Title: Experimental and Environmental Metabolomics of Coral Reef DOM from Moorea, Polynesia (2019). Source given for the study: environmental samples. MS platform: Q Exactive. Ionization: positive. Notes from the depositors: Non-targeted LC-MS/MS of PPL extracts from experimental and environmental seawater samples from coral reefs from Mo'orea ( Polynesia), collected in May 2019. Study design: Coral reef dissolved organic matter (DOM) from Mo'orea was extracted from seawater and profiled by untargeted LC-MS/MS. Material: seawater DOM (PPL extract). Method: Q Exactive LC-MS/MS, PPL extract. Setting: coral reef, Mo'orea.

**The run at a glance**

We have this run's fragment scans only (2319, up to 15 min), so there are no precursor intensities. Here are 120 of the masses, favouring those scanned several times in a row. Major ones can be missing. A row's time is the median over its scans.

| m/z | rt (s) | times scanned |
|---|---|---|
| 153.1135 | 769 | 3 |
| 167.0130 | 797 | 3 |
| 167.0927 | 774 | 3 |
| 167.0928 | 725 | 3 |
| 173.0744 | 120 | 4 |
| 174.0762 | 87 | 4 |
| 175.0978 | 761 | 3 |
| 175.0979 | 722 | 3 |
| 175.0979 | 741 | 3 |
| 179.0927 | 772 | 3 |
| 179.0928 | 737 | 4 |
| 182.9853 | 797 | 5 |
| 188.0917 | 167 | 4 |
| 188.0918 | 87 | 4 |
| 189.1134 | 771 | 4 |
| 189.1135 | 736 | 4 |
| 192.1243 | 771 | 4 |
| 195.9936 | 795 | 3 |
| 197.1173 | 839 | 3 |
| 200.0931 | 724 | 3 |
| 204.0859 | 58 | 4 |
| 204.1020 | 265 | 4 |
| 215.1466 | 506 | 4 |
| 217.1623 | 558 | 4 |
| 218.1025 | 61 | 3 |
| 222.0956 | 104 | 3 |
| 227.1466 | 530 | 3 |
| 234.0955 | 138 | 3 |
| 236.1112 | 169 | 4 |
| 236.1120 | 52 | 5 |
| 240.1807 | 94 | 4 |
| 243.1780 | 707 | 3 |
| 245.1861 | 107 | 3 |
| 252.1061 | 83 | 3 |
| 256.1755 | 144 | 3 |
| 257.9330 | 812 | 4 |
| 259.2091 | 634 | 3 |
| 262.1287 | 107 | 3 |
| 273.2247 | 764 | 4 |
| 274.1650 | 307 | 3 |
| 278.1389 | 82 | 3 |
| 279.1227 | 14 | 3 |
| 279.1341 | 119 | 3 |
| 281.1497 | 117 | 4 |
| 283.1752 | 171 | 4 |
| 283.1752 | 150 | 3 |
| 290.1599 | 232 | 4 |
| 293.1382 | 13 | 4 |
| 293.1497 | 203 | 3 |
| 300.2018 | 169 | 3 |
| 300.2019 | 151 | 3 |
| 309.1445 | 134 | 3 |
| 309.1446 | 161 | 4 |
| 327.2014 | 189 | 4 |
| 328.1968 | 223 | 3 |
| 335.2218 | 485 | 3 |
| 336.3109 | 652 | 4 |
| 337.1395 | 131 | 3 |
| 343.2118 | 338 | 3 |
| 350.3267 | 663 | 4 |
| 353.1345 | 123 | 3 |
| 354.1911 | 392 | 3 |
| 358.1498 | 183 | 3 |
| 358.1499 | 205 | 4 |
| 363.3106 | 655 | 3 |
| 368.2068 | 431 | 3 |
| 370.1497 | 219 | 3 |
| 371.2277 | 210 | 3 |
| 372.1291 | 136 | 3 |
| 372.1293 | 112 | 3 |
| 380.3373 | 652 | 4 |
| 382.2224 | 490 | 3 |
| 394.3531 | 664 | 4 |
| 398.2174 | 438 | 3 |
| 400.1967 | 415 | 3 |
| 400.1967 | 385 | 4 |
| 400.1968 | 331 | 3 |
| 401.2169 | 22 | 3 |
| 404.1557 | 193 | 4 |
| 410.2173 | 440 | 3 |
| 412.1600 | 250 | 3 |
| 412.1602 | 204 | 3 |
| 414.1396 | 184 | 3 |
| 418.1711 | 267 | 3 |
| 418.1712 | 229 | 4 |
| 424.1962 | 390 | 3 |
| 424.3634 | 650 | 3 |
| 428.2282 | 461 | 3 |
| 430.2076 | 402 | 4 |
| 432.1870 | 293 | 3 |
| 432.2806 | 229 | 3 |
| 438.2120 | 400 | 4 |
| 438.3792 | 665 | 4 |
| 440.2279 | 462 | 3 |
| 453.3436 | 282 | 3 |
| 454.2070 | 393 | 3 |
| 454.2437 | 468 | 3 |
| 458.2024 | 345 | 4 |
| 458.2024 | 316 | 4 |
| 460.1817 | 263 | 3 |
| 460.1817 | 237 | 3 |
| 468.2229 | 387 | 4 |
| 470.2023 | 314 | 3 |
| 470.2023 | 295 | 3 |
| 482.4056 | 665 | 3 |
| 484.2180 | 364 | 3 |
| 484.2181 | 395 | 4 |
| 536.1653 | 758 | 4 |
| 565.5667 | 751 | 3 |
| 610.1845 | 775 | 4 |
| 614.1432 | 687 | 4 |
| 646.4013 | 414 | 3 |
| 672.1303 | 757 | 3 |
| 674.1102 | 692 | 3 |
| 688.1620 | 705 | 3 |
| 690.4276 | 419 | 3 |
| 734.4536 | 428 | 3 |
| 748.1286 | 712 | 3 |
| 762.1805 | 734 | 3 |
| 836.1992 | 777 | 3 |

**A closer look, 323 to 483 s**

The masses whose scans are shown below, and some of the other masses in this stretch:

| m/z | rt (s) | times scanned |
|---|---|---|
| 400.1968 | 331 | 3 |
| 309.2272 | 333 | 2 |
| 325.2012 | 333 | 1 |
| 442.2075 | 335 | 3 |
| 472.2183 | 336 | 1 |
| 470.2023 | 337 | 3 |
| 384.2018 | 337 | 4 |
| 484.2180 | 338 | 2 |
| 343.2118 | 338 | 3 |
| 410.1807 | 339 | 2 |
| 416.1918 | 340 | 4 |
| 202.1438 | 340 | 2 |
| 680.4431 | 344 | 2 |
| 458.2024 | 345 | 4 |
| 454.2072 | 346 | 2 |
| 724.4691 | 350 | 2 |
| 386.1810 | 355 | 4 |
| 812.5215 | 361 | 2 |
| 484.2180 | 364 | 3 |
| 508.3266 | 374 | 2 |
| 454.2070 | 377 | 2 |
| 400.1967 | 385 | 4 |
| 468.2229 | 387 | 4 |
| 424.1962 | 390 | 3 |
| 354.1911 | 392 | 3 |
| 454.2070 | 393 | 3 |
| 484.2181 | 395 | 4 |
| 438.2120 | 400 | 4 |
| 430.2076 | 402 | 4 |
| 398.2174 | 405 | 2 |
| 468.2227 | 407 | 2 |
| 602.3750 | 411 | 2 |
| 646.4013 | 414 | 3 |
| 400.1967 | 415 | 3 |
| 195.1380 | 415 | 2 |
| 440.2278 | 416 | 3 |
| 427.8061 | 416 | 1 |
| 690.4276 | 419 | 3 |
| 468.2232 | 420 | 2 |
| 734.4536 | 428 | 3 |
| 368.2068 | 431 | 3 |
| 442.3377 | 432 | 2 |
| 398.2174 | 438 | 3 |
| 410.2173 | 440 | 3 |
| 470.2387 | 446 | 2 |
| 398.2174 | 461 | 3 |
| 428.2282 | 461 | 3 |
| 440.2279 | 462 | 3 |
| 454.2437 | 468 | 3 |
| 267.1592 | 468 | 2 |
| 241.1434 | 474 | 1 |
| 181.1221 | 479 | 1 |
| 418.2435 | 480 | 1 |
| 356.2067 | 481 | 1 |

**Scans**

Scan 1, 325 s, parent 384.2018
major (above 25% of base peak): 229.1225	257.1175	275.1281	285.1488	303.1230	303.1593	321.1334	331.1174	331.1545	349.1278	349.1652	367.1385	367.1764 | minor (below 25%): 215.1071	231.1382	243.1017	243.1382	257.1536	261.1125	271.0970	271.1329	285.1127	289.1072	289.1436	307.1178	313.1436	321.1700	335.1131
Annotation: Ion C19H30NO7+, likely [M+NH4]+ of C19H26O7; structure open.
Annotated peaks: 231.1382 C15H19O2+; 243.1382 C16H19O2+; 257.1175 C16H17O3+; 257.1536 C17H21O2+; 271.0970 C16H15O4+; 271.1329 C17H19O3+; 275.1281 C16H19O4+; 285.1127 C17H17O4+; 285.1488 C18H21O3+; 289.1072 C16H17O5+; 289.1436 C17H21O4+; 303.1230 C17H19O5+; 303.1593 C18H23O4+; 307.1178 C16H19O6+; 313.1436 C19H21O4+; 321.1334 C17H21O6+; 321.1700 C18H25O5+; 331.1545 C19H23O5+; 349.1652 C19H25O6+; 367.1764 C19H27O7+

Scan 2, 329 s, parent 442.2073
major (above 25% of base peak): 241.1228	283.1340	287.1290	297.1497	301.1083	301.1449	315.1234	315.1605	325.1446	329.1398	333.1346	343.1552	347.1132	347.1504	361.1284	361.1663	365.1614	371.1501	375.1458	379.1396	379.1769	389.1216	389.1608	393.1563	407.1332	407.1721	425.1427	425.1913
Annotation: Ion C21H32NO9+, likely [M+NH4]+ of C21H28O9; structure open.
Annotated peaks: 241.1228 C16H17O2+; 283.1340 C18H19O3+; 297.1497 C19H21O3+; 301.1449 C18H21O4+; 315.1234 C18H19O5+; 315.1605 C19H23O4+; 325.1446 C20H21O4+; 329.1398 C19H21O5+; 333.1346 C18H21O6+; 343.1552 C20H23O5+; 347.1132 C18H19O7+; 347.1504 C19H23O6+; 361.1284 C19H21O7+; 361.1663 C20H25O6+; 371.1501 C21H23O6+; 379.1396 C19H23O8+; 379.1769 C20H27O7+; 389.1608 C21H25O7+; 393.1563 C20H25O8+

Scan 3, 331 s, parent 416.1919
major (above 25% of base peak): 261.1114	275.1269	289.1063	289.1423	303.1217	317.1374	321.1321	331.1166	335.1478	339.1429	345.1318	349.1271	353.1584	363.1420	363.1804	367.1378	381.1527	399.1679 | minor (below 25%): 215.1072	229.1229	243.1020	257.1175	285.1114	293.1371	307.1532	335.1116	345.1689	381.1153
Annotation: Ion C19H30NO9+, likely [M+NH4]+ of C19H26O9; structure open.

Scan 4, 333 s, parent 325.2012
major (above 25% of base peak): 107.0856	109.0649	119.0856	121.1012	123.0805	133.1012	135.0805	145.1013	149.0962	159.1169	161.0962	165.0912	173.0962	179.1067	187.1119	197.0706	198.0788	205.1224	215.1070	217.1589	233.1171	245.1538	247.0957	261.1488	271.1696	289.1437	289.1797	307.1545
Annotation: Ion C18H29O5+, likely [M+H]+ of C18H28O5; structure open.
Annotated peaks: 107.0856 C8H11+; 109.0649 C7H9O+; 119.0856 C9H11+; 121.1012 C9H13+; 123.0805 C8H11O+; 133.1012 C10H13+; 135.0805 C9H11O+; 145.1013 C11H13+; 149.0962 C10H13O+; 159.1169 C12H15+; 161.0962 C11H13O+; 165.0912 C10H13O2+; 173.0962 C12H13O+; 179.1067 C11H15O2+; 205.1224 C13H17O2+; 217.1589 C15H21O+; 245.1538 C16H21O2+; 261.1488 C16H21O3+; 271.1696 C18H23O2+; 289.1797 C18H25O3+

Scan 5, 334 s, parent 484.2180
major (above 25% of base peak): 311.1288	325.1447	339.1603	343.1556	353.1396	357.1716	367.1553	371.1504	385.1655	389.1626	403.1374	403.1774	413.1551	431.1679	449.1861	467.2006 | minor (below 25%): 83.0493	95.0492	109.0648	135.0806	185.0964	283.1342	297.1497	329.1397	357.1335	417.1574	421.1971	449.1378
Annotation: Ion C23H34NO10+, likely [M+NH4]+ of C23H30O10; structure open.
Annotated peaks: 83.0493 C5H7O+; 95.0492 C6H7O+; 109.0648 C7H9O+; 135.0806 C9H11O+; 185.0964 C13H13O+; 325.1447 C20H21O4+; 339.1603 C21H23O4+; 343.1556 C20H23O5+; 353.1396 C21H21O5+; 357.1335 C20H21O6+; 367.1553 C22H23O5+; 371.1504 C21H23O6+; 385.1655 C22H25O6+

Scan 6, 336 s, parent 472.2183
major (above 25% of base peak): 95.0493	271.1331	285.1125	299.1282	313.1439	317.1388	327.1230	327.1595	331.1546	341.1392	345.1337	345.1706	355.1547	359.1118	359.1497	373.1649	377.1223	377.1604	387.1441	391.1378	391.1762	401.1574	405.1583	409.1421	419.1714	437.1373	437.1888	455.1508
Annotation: Ion C22H34NO10+, likely [M+NH4]+ of C22H30O10; structure open.
Annotated peaks: 95.0493 C6H7O+; 313.1439 C19H21O4+; 327.1230 C19H19O5+; 327.1595 C20H23O4+; 331.1546 C19H23O5+; 341.1392 C20H21O5+; 345.1337 C19H21O6+; 345.1706 C20H25O5+; 355.1547 C21H23O5+; 359.1118 C19H19O7+; 359.1497 C20H23O6+; 373.1649 C21H25O6+; 377.1223 C19H21O8+; 377.1604 C20H25O7+; 387.1441 C21H23O7+; 391.1378 C20H23O8+; 391.1762 C21H27O7+; 419.1714 C22H27O8+

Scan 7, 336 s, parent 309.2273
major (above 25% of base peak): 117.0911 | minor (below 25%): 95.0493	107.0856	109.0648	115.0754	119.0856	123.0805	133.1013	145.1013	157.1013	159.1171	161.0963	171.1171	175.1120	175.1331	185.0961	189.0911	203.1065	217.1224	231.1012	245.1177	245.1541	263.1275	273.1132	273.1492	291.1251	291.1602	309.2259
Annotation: Ion formula probably C15H33O6+.
Annotated peaks: 95.0493 C6H7O+; 107.0856 C8H11+; 109.0648 C7H9O+; 115.0754 C6H11O2+; 117.0911 C6H13O2+; 119.0856 C9H11+; 123.0805 C8H11O+; 133.1013 C10H13+; 145.1013 C11H13+; 157.1013 C12H13+; 159.1171 C12H15+; 161.0963 C11H13O+; 175.1331 C9H19O3+; 309.2259 C15H33O6+ precursor
Structure candidates for C15H32O6 [M+H]+, most likely first: 0.31 PPG (5), CC(O)COC(C)COC(C)COC(C)COC(C)CO; 0.09 CC(O)COC(C)COCC(C)OCC(C)OCC(C)O; 0.08 CC(O)COCC(C)OC(C)COCC(C)OC(C)CO; 0.52 none of these

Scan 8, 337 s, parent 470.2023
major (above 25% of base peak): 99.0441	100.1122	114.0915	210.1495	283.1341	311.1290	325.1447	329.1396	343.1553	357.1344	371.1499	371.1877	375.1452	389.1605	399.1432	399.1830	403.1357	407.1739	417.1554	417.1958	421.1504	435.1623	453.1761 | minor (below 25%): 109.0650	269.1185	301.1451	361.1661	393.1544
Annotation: Composition C22H32NO10+; not identified further.
Annotated peaks: 99.0441 C5H7O2+; 109.0650 C7H9O+; 210.1495 C12H20NO2+; 311.1290 C19H19O4+; 325.1447 C20H21O4+; 329.1396 C19H21O5+; 343.1553 C20H23O5+; 357.1344 C20H21O6+; 361.1661 C20H25O6+; 371.1499 C21H23O6+; 375.1452 C20H23O7+; 389.1605 C21H25O7+; 393.1544 C20H25O8+; 399.1432 C22H23O7+; 417.1554 C22H25O8+; 421.1504 C21H25O9+; 453.1761 C22H29O10+

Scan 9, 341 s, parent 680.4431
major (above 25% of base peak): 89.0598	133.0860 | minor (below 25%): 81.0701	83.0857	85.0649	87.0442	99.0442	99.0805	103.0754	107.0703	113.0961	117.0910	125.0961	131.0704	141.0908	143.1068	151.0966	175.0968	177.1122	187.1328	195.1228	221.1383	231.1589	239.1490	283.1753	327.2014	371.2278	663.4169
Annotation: [M+NH4]+ of C30H62O15; a weak lead is OCCOCCOCCOCCOCCOCCOCCCCOCCOCCOCCOCCOCCOCCOCCO or something close to it.
Annotated peaks: 81.0701 C6H9+; 87.0442 C4H7O2+; 89.0598 C4H9O2+; 99.0805 C6H11O+; 131.0704 C6H11O3+; 133.0860 C6H13O3+; 143.1068 C8H15O2+; 177.1122 C8H17O4+; 239.1490 C10H23O6+; 283.1753 C12H27O7+; 663.4169 C30H63O15+

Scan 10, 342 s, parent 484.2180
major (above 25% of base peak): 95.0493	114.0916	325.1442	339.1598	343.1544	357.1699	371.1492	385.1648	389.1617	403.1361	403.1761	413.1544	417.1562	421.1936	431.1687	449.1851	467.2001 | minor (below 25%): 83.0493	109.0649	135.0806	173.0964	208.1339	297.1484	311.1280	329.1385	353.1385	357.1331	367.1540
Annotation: Composition C23H34NO10+; not identified further.
Annotated peaks: 83.0493 C5H7O+; 95.0493 C6H7O+; 109.0649 C7H9O+; 135.0806 C9H11O+; 173.0964 C12H13O+; 208.1339 C12H18NO2+; 325.1442 C20H21O4+; 339.1598 C21H23O4+; 343.1544 C20H23O5+; 353.1385 C21H21O5+; 357.1331 C20H21O6+; 357.1699 C21H25O5+; 367.1540 C22H23O5+; 371.1492 C21H23O6+; 385.1648 C22H25O6+; 403.1761 C22H27O7+; 417.1562 C22H25O8+; 421.1936 C18H31NO10+•; 431.1687 C23H27O8+

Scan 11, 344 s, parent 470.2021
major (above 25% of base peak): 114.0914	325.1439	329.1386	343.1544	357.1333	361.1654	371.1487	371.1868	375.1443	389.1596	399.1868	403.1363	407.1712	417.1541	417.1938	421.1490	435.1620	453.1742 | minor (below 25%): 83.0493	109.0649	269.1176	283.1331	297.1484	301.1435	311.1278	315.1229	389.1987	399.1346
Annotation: Composition C22H32NO10+; not identified further.
Annotated peaks: 83.0493 C5H7O+; 109.0649 C7H9O+; 297.1484 C19H21O3+; 301.1435 C18H21O4+; 311.1278 C19H19O4+; 325.1439 C20H21O4+; 329.1386 C19H21O5+; 343.1544 C20H23O5+; 357.1333 C20H21O6+; 361.1654 C20H25O6+; 371.1487 C21H23O6+; 375.1443 C20H23O7+; 389.1596 C21H25O7+; 407.1712 C21H27O8+; 417.1541 C22H25O8+; 421.1490 C21H25O9+; 453.1742 C22H29O10+

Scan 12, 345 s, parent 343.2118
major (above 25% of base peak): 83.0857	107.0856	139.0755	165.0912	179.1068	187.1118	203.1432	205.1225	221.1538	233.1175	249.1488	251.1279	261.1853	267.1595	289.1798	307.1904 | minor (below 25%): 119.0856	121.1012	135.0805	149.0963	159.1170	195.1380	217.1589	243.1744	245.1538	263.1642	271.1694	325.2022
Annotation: Ion formula probably C18H31O6+.
Annotated peaks: 83.0857 C6H11+; 107.0856 C8H11+; 119.0856 C9H11+; 121.1012 C9H13+; 135.0805 C9H11O+; 139.0755 C8H11O2+; 149.0963 C10H13O+; 159.1170 C12H15+; 165.0912 C10H13O2+; 179.1068 C11H15O2+; 187.1118 C13H15O+; 195.1380 C12H19O2+; 217.1589 C15H21O+; 221.1538 C14H21O2+; 243.1744 C17H23O+; 245.1538 C16H21O2+; 249.1488 C15H21O3+; 261.1853 C17H25O2+; 263.1642 C16H23O3+; 267.1595 C15H23O4+; 271.1694 C18H23O2+; 289.1798 C18H25O3+; 307.1904 C18H27O4+; 325.2022 C18H29O5+

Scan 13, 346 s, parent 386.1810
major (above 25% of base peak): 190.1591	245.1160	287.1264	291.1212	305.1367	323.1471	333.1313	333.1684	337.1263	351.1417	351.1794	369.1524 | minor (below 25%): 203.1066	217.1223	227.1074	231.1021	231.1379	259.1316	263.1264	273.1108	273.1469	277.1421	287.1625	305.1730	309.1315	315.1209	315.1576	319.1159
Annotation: Composition C18H28NO8+; not identified further. A better scan would help confirm this.

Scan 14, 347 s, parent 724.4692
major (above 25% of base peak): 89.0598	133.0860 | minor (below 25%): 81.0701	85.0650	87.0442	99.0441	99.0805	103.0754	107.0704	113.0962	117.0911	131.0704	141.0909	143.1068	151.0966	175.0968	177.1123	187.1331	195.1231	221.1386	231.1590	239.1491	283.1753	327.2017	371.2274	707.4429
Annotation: Ion formula probably C32H70NO16+.
Annotated peaks: 81.0701 C6H9+; 87.0442 C4H7O2+; 89.0598 C4H9O2+; 99.0805 C6H11O+; 113.0962 C7H13O+; 131.0704 C6H11O3+; 133.0860 C6H13O3+; 143.1068 C8H15O2+; 177.1123 C8H17O4+; 283.1753 C12H27O7+; 707.4429 C32H67O16+
Structure candidates for C32H66O16 [M+NH4]+, most likely first: 0.11 OCCOCCOCCOCCOCCOCCOCCOCCCCOCCOCCOCCOCCOCCOCCOCCO (in silico); 0.04 CCOCCOCCOCCOCCOCCOCCOCCOCCOCCOCCOCCOCCOCCOCCOCCO; 0.85 none of these

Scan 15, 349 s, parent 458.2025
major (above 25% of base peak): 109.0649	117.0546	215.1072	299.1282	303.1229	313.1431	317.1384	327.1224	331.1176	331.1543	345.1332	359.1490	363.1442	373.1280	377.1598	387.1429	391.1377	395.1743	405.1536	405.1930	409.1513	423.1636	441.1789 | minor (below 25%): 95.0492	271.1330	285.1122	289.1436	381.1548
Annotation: Ion C21H32NO10+, likely [M+NH4]+ of C21H28O10; structure open.
Annotated peaks: 95.0492 C6H7O+; 109.0649 C7H9O+; 117.0546 C5H9O3+; 215.1072 C14H15O2+; 289.1436 C17H21O4+; 299.1282 C18H19O4+; 313.1431 C19H21O4+; 317.1384 C18H21O5+; 327.1224 C19H19O5+; 331.1176 C18H19O6+; 331.1543 C19H23O5+; 345.1332 C19H21O6+; 359.1490 C20H23O6+; 363.1442 C19H23O7+; 373.1280 C20H21O7+; 377.1598 C20H25O7+; 381.1548 C19H25O8+; 387.1429 C21H23O7+; 391.1377 C20H23O8+; 405.1536 C21H25O8+; 409.1513 C20H25O9+

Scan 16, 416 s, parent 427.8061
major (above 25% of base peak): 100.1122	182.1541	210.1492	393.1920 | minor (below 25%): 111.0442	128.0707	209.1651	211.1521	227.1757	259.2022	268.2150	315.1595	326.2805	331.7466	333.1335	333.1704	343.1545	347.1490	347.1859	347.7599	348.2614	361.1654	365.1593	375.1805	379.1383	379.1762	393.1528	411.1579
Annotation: Low-mass fragments fit 128.0707 C6H10NO2+, 111.0442 C6H7O2+, 100.1122 C6H14N+.

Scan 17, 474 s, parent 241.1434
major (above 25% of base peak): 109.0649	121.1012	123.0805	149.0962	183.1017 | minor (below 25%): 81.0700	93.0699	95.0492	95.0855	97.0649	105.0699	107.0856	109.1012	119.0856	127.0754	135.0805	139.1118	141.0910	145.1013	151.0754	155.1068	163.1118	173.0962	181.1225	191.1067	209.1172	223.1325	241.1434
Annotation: Composition C13H21O4+; not identified further.
Annotated peaks: 93.0699 C7H9+; 95.0492 C6H7O+; 109.0649 C7H9O+; 121.1012 C9H13+; 123.0805 C8H11O+; 127.0754 C7H11O2+; 139.1118 C9H15O+; 141.0910 C8H13O2+; 145.1013 C11H13+; 149.0962 C10H13O+; 151.0754 C9H11O2+; 163.1118 C11H15O+; 173.0962 C12H13O+; 183.1017 C10H15O3+; 191.1067 C12H15O2+; 241.1434 C13H21O4+ precursor

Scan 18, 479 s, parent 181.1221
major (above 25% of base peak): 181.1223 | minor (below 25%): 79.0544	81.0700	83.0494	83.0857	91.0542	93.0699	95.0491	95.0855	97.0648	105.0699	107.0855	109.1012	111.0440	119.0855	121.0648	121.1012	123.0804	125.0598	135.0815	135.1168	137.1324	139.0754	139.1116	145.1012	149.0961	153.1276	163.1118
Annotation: [M+H]+, C11H16O2, C1CC(C)(C)C2=CC(=O)OC2(C)C1, Dihydroactinidiolide [level 2]. (Benzofurans).
Annotated peaks: 79.0544 C6H7+; 81.0700 C6H9+; 83.0857 C6H11+; 91.0542 C7H7+; 93.0699 C7H9+; 95.0855 C7H11+; 97.0648 C6H9O+; 105.0699 C8H9+; 107.0855 C8H11+; 109.1012 C8H13+; 111.0440 C6H7O2+; 119.0855 C9H11+; 121.0648 C8H9O+; 121.1012 C9H13+; 123.0804 C8H11O+; 125.0598 C7H9O2+; 135.1168 C10H15+; 137.1324 C10H17+; 139.0754 C8H11O2+; 145.1012 C11H13+; 153.1276 C10H17O+; 163.1118 C11H15O+; 181.1223 C11H17O2+ precursor

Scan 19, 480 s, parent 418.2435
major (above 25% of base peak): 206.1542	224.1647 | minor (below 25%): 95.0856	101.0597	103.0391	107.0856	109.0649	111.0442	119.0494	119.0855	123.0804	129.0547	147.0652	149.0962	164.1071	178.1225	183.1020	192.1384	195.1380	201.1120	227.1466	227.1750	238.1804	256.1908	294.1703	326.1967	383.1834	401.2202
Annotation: Ion formula probably C20H36NO8+.
Annotated peaks: 103.0391 C4H7O3+; 164.1071 C10H14NO+; 192.1384 C12H18NO+; 195.1380 C12H19O2+; 201.1120 C10H17O4+; 206.1542 C13H20NO+; 224.1647 C13H22NO2+; 238.1804 C14H24NO2+; 326.1967 C17H28NO5+

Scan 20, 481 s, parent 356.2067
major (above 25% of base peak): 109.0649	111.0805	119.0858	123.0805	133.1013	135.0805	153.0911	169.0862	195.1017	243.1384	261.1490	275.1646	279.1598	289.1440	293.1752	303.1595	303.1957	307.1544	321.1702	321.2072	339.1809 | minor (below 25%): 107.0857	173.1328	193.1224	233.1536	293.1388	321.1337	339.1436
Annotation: Ion C18H30NO6+, likely [M+NH4]+ of C18H26O6; structure open.
Annotated peaks: 107.0857 C8H11+; 109.0649 C7H9O+; 111.0805 C7H11O+; 119.0858 C9H11+; 123.0805 C8H11O+; 133.1013 C10H13+; 135.0805 C9H11O+; 153.0911 C9H13O2+; 169.0862 C9H13O3+; 173.1328 C13H17+; 193.1224 C12H17O2+; 195.1017 C11H15O3+; 233.1536 C15H21O2+; 243.1384 C16H19O2+; 261.1490 C16H21O3+; 275.1646 C17H23O3+; 279.1598 C16H23O4+; 289.1440 C17H21O4+; 293.1388 C16H21O5+; 293.1752 C17H25O4+; 303.1595 C18H23O4+; 307.1544 C17H23O5+; 321.1702 C18H25O5+; 339.1809 C18H27O6+

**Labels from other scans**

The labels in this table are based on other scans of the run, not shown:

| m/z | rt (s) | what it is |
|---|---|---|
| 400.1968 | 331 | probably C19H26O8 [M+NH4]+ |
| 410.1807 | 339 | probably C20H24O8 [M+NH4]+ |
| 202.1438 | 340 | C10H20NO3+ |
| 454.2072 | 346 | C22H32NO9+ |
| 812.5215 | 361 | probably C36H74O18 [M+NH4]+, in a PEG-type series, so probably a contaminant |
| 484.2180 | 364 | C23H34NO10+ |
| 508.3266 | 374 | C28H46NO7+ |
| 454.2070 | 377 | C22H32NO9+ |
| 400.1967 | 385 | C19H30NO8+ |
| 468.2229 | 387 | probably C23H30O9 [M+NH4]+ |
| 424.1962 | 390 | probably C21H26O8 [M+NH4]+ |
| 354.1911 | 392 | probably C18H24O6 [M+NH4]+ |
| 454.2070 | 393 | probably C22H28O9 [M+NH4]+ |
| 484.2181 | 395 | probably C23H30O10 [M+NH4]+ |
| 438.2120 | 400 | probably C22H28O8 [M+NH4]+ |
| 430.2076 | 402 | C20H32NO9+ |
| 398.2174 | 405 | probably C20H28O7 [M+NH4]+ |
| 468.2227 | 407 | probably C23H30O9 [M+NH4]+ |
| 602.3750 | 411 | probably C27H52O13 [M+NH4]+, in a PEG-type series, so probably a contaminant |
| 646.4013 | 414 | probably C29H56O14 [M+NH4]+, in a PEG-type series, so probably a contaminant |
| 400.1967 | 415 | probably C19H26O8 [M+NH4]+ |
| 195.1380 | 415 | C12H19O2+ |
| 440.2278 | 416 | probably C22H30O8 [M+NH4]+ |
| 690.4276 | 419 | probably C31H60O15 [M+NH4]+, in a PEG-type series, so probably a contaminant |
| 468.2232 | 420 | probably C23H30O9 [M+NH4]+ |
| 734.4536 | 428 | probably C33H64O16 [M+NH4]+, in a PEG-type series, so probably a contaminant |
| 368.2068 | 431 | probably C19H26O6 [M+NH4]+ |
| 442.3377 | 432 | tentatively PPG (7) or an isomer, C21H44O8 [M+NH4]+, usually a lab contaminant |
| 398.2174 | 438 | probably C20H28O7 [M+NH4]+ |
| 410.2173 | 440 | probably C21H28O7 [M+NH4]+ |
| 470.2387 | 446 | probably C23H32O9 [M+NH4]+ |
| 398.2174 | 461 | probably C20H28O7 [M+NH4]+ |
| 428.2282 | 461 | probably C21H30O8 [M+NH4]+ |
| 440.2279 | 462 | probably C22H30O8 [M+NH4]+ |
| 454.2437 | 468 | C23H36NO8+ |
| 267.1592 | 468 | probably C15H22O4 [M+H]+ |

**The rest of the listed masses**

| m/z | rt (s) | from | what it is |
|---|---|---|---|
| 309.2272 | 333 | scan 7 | tentatively C15H33O6+ |
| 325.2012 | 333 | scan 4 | probably C18H28O5 [M+H]+ |
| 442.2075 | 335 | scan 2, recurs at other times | probably C21H28O9 [M+NH4]+ (perhaps background, or a peak's tail) |
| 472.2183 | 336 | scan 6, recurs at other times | probably C22H30O10 [M+NH4]+ (perhaps background, or a peak's tail) |
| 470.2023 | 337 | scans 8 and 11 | C22H32NO10+ |
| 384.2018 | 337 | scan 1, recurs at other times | probably C19H26O7 [M+NH4]+ (perhaps background, or a peak's tail) |
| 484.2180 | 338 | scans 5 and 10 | probably C23H30O10 [M+NH4]+ |
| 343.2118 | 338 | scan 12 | tentatively C18H31O6+ |
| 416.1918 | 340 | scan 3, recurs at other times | probably C19H26O9 [M+NH4]+ (perhaps background, or a peak's tail) |
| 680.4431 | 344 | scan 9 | tentatively OCCOCCOCCOCCOCCOCCOCCCCOCCOCCOCCOCCOCCOCCOCCO or an isomer, C30H62O15 [M+NH4]+, usually a lab contaminant |
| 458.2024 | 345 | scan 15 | probably C21H28O10 [M+NH4]+ |
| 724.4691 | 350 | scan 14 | tentatively C32H70NO16+, in a PEG-type series, so probably a contaminant |
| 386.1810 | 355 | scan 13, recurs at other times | probably C18H28NO8+ (perhaps background, or a peak's tail) |
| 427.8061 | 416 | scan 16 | not assigned |
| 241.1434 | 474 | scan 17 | C13H21O4+ |
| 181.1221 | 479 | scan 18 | putatively Dihydroactinidiolide, C11H16O2 [M+H]+ |
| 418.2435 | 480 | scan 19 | tentatively C20H36NO8+ |
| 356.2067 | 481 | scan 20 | probably C18H26O6 [M+NH4]+ |